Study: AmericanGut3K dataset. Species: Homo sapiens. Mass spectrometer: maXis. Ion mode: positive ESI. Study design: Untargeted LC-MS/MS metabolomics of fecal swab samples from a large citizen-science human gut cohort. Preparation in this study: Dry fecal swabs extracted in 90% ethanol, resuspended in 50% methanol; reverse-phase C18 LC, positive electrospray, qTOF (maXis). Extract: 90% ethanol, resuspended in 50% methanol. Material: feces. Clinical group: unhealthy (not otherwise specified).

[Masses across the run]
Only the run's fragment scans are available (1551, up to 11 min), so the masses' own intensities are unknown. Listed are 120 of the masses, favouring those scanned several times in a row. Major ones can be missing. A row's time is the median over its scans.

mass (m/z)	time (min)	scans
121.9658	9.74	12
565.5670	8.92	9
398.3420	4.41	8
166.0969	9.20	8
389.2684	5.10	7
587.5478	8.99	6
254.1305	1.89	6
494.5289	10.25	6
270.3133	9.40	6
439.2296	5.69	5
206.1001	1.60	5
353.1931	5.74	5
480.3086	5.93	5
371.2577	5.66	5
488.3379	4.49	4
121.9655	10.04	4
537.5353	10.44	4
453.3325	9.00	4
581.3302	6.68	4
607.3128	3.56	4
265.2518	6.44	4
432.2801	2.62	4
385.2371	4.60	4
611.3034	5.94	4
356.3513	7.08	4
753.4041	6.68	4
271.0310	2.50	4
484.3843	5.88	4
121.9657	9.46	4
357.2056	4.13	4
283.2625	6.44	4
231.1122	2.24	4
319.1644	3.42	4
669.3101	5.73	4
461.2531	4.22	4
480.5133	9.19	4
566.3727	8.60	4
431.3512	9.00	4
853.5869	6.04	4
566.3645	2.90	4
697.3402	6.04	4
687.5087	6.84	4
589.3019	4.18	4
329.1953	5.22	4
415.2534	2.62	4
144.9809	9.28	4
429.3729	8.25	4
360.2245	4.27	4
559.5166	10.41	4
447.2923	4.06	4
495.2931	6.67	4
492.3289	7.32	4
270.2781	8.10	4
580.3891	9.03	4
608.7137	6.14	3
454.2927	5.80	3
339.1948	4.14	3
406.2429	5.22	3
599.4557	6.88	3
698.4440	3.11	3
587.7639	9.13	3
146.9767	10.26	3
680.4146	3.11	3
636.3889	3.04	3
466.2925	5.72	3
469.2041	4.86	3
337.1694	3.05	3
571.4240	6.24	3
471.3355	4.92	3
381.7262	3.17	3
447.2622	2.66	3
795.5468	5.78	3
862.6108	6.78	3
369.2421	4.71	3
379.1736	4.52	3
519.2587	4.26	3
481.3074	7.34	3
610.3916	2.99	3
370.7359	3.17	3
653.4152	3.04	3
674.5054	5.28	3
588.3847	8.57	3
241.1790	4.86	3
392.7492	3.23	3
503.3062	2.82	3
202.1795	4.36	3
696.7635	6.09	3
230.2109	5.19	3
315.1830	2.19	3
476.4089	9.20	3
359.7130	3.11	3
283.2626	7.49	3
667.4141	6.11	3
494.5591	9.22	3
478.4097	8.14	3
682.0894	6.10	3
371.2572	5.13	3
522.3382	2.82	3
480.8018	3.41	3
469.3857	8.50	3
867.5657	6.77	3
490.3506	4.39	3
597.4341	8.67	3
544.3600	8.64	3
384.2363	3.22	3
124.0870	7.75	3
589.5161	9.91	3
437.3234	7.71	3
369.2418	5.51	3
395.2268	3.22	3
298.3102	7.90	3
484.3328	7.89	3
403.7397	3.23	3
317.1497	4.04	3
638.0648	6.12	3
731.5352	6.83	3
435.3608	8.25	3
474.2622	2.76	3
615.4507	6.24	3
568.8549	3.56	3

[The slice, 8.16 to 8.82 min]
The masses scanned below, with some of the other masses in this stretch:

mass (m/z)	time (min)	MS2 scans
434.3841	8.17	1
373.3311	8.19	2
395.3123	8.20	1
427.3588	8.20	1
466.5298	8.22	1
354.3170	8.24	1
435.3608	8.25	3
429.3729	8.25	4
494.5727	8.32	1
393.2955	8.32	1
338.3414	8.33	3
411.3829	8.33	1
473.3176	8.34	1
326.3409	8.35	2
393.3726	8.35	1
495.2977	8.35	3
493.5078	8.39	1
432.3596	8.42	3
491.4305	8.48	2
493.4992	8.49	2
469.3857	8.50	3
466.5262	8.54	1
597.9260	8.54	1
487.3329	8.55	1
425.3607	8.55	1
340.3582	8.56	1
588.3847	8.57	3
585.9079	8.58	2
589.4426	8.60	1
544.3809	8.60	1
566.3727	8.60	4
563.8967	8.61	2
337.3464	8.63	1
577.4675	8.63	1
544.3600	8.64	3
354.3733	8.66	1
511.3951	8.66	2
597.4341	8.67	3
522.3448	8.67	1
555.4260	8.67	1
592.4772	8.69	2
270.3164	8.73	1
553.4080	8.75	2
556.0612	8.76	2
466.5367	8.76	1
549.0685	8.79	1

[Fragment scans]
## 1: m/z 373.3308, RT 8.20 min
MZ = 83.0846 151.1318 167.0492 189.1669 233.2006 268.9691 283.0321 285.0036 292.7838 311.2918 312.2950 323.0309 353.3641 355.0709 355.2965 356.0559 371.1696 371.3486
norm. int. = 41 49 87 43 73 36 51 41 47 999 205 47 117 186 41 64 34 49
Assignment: C22H45O4+; most likely C22H44O4 as [M+H]+. No structure assigned.
Chance of each structure for C22H44O4 [M+H]+: 2-(2-hydroxyethoxy)ethyl octadecanoate, CCCCCCCCCCCCCCCCCC(=O)OCCOCCO: 0.45; 2-(2-hydroxyethoxy)ethyl 16-methylheptadecanoate, CC(C)CCCCCCCCCCCCCCC(=O)OCCOCCO: 0.15; 2-(2-hydroxyethoxy)ethyl 2-octyldecanoate, CCCCCCCCC(CCCCCCCC)C(=O)OCCOCCO: 0.05; something else: 0.35
Peak formulas, by exact mass: 311.2918 C20H39O2+ loss of C2H6O2; 83.0846 C6H11+

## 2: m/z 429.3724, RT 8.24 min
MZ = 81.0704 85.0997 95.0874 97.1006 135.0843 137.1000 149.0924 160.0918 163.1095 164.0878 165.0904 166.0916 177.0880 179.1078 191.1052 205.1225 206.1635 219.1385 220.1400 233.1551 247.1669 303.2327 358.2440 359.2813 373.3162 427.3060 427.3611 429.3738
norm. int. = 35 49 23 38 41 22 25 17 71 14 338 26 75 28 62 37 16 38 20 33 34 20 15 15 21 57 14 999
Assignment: Composition C29H49O2+; not identified further. This scan alone may not settle the call.
Peak formulas, by exact mass: 429.3738 precursor; 247.1669 C16H23O2+ loss of C13H26; 205.1225 C13H17O2+; 191.1052 C12H15O2+; 165.0904 C10H13O2+; 97.1006 C7H13+; 81.0704 C6H9+

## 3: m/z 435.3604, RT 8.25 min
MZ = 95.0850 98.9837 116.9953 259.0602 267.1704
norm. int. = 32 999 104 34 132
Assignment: [M+H]+ of C24H51O4P; best candidate, uncertain: Tris(2-ethylhexyl)phosphate, CCCCC(CC)COP(=O)(OCC(CC)CCCC)OCC(CC)CCCC.
Chance of each structure for C24H51O4P [M+H]+: Tris(2-ethylhexyl)phosphate, CCCCC(CC)COP(=O)(OCC(CC)CCCC)OCC(CC)CCCC: 0.66; dodecyl dihexyl phosphate, CCCCCCCCCCCCOP(=O)(OCCCCCC)OCCCCCC: 0.05; something else: 0.29
Peak formulas, by exact mass: 267.1704 C12H28O4P+ loss of C12H24; 98.9837 H4O4P+

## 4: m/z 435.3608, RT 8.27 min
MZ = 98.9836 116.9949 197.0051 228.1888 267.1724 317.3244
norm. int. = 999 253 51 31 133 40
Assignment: [M+H]+ of C24H51O4P; best candidate, uncertain: Tris(2-ethylhexyl)phosphate, CCCCC(CC)COP(=O)(OCC(CC)CCCC)OCC(CC)CCCC. Class: Organic phosphoric acids and derivatives.
Chance of each structure for C24H51O4P [M+H]+: Tris(2-ethylhexyl)phosphate, CCCCC(CC)COP(=O)(OCC(CC)CCCC)OCC(CC)CCCC: 0.66; dodecyl dihexyl phosphate, CCCCCCCCCCCCOP(=O)(OCCCCCC)OCCCCCC: 0.05; something else: 0.29
Peak formulas, by exact mass: 267.1724 C12H28O4P+ loss of C12H24; 98.9836 H4O4P+

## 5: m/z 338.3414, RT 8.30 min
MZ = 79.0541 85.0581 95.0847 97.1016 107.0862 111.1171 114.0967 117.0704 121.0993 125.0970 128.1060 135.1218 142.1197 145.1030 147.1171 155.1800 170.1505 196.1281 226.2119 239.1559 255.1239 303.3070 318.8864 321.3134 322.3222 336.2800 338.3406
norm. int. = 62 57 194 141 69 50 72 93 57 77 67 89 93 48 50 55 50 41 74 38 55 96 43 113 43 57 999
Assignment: Probably FA 22:1 amide, C22H43NO, as [M+H]+.

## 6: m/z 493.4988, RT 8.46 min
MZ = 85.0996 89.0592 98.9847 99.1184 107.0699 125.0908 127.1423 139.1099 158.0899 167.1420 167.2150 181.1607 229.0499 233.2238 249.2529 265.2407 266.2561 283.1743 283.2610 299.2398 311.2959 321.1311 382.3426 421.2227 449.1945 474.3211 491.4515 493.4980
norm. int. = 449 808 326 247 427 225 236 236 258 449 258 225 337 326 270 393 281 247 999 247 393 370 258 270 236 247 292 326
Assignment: Low-mass fragments fit 107.0699 C4H11O3+, 89.0592 C4H9O2+. Commonly read as 89.0592 (polyethylene glycol unit), though other structures fit.

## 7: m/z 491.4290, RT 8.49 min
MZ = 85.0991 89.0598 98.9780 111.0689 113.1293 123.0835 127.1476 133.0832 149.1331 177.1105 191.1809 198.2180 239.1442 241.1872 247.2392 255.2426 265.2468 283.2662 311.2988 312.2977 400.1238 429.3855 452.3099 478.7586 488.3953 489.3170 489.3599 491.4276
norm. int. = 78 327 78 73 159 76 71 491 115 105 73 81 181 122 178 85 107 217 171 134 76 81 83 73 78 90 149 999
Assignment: C28H59O6+; most likely C28H58O6 as [M+H]+. No structure assigned.

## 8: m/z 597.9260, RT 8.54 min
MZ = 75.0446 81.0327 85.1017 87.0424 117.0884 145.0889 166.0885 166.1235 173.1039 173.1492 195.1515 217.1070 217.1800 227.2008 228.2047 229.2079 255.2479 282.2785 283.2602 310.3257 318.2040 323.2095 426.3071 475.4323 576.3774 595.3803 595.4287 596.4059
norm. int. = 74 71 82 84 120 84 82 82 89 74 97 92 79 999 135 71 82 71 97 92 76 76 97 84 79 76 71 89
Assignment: Low-mass fragments fit 85.1017 C6H13+, 75.0446 C3H7O2+.

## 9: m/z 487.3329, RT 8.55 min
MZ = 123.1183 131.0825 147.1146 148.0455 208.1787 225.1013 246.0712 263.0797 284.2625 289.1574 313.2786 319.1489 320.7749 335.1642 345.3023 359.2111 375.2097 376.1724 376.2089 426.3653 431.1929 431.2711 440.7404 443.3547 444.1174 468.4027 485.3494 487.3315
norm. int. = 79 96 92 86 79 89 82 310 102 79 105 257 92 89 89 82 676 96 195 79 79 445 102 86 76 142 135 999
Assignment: Composition C30H48O3P+; not identified further. This scan alone may not settle the call.

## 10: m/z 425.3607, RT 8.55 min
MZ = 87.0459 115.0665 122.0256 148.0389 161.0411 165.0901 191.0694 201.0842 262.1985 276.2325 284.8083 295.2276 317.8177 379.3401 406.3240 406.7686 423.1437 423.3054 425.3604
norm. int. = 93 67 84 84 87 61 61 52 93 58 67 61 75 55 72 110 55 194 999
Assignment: Tentative composition C26H49O4+. This scan alone may not settle the call.

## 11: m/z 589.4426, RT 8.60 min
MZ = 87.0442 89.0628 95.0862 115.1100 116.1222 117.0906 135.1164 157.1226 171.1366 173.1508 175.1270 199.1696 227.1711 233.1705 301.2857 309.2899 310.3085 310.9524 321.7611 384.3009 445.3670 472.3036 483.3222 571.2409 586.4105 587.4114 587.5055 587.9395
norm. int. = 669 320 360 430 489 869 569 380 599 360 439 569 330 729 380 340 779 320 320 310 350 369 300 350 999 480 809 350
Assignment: Tentative composition C36H61O6+. This scan alone may not settle the call.

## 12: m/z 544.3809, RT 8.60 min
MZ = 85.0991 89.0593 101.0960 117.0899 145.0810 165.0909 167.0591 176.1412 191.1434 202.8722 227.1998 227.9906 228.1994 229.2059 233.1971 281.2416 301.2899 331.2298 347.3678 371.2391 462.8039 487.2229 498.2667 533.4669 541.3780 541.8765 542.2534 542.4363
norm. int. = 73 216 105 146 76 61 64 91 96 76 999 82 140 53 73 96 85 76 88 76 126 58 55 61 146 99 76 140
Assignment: Low-mass fragments fit 101.0960 C6H13O+, 89.0593 C4H9O2+. Commonly read as 89.0593 (polyethylene glycol unit), though other structures fit.

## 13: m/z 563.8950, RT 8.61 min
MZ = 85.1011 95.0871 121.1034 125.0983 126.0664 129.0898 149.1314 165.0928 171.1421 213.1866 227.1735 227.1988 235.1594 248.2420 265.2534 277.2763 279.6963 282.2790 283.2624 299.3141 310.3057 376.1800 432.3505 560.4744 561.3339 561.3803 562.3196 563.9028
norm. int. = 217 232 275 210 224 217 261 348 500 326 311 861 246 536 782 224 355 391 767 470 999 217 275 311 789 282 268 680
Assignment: Low-mass fragments fit 149.1314 C11H17+, 85.1011 C6H13+.

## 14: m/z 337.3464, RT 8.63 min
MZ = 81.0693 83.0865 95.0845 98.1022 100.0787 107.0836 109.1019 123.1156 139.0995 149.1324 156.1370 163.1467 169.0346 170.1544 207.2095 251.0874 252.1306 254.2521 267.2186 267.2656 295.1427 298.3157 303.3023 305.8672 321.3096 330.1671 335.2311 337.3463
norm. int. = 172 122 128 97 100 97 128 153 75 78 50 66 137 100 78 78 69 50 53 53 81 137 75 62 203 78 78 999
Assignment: C23H45O+; most likely C23H44O as [M+H]+. No structure assigned.

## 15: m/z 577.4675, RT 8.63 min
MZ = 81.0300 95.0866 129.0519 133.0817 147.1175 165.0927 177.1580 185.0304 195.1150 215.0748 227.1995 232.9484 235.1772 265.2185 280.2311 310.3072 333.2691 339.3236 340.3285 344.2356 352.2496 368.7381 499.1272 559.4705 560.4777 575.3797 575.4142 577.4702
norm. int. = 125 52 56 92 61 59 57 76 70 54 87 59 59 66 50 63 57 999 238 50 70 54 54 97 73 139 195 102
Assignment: Tentative composition C32H65O8+. This scan alone may not settle the call.
Chance of each structure for C32H64O8 [M+H]+: CCCCCCCCCCCCCCCCCC(=O)OCCCCOCCOCCOCCOCCOCCO: 0.10; CCCCCCCCC=CCCCCCCCCOCCOCCOCCOCCOCCOCCOCCO: 0.03; something else: 0.87
Peak formulas, by exact mass: 577.4702 precursor; 339.3236 C22H43O2+; 227.1995 C14H27O2+; 215.0748 C6H15O8+; 195.1150 C15H15+

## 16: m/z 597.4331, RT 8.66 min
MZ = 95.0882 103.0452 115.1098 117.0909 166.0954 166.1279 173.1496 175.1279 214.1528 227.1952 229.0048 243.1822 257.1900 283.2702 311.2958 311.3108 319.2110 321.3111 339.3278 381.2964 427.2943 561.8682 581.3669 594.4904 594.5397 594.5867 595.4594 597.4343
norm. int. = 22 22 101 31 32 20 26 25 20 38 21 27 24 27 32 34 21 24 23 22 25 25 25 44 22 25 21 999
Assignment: Tentative composition C32H62NaO8+. This ion alone may not settle the call.

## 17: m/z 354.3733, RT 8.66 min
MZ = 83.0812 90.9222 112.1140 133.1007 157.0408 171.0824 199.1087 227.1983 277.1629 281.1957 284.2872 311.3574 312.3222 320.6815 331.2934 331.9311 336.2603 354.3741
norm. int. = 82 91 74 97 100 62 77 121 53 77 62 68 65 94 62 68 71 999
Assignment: Composition C23H48NO+; not identified further. This scan alone may not settle the call.

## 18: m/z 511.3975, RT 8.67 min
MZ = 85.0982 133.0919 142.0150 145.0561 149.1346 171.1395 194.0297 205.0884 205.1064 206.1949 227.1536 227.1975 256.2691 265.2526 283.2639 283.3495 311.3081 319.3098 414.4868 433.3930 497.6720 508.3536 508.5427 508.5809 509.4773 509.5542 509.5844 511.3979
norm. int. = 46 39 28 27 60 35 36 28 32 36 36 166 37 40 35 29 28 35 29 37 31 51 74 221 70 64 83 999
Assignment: Tentative composition C28H56NaO6+. This scan alone may not settle the call.

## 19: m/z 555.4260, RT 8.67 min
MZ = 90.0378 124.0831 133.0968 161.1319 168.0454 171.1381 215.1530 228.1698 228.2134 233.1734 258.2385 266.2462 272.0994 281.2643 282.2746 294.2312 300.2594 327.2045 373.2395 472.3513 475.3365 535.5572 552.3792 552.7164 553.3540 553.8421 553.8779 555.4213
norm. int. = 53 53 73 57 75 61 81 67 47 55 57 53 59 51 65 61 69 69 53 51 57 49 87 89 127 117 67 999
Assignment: Tentative composition C30H60NaO7+. This scan alone may not settle the call.

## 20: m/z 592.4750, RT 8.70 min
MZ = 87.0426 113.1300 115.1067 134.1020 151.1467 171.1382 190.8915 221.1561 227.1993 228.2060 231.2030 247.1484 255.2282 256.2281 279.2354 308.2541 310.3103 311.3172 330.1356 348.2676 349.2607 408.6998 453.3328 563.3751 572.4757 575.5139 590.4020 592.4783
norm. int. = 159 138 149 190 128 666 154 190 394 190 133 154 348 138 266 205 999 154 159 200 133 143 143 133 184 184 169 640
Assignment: Tentative composition C32H66NO8+. This scan alone may not settle the call.

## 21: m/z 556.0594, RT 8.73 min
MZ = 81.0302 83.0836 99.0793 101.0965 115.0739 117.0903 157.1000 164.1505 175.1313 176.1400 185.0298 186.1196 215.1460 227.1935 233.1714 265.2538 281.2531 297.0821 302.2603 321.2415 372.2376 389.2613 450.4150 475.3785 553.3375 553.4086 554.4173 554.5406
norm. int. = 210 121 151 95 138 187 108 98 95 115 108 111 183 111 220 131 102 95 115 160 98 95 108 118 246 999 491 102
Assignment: Low-mass fragments fit 157.1000 C12H13+, 101.0965 C6H13O+.

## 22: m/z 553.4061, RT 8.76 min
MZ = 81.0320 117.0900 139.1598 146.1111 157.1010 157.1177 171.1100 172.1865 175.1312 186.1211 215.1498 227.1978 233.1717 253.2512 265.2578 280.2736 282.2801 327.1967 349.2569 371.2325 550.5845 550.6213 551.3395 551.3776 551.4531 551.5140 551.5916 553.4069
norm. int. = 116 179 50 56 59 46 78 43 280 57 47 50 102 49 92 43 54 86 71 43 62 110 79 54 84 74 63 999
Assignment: Tentative composition C30H58NaO7+. This ion alone may not settle the call.

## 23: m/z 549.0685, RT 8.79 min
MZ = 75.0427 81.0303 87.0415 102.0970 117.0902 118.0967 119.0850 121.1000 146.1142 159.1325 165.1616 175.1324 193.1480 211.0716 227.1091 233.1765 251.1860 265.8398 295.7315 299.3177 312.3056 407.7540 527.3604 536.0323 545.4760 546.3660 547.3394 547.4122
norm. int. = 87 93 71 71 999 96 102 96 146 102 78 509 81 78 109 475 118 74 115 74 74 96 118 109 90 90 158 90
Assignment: Low-mass fragments fit 121.1000 C9H13+, 119.0850 C9H11+, 118.0967 C4H12N3O+, 75.0427 C3H7O2+.

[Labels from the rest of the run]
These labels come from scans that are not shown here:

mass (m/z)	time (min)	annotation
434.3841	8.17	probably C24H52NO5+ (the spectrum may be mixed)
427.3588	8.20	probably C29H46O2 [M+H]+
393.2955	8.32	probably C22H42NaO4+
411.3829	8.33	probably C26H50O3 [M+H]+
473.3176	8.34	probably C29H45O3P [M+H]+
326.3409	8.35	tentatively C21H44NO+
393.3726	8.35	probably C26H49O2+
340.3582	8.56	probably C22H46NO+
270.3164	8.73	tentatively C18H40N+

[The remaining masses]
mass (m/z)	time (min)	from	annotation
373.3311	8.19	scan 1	probably C22H44O4 [M+H]+
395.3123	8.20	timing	probably [M+Na]+ of the molecule that gives 373.3311 (C22H44O4)
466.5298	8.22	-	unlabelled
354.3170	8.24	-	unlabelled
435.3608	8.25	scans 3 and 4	tentatively Tris(2-ethylhexyl)phosphate, C24H51O4P [M+H]+, usually a lab contaminant
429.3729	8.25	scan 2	probably C29H49O2+
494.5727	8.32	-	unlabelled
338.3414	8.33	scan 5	likely FA 22:1 amide, C22H43NO [M+H]+, usually a lab contaminant
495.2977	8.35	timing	probably [M+Na]+ of the molecule that gives 473.3176 (C29H45O3P)
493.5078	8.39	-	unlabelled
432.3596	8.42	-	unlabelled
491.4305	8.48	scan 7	probably C28H58O6 [M+H]+
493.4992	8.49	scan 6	unlabelled
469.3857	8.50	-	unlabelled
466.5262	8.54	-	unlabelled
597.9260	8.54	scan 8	unlabelled
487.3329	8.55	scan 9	probably C30H48O3P+
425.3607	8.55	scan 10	tentatively C26H49O4+
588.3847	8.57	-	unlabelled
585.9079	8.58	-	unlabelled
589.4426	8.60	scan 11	tentatively C36H61O6+
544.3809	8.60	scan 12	unlabelled
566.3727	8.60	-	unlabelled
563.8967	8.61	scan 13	unlabelled
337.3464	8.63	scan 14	probably C23H44O [M+H]+
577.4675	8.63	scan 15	tentatively C32H65O8+
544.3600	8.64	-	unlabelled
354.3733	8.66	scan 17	probably C23H48NO+
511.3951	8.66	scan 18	tentatively C28H56NaO6+
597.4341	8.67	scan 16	tentatively C32H62NaO8+
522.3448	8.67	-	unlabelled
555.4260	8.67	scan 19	tentatively C30H60NaO7+
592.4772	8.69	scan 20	tentatively C32H66NO8+
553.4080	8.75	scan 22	tentatively C30H58NaO7+
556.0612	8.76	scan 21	unlabelled
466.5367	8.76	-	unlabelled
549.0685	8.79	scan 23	unlabelled

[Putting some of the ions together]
- At 8.19 min, 2 masses probably come from one molecule, C22H44O4: 373.3311 [M+H]+ and 395.3123 [M+Na]+.
- At 8.34 min, 2 masses probably come from one molecule, C29H45O3P: 473.3176 [M+H]+ and 495.2977 [M+Na]+.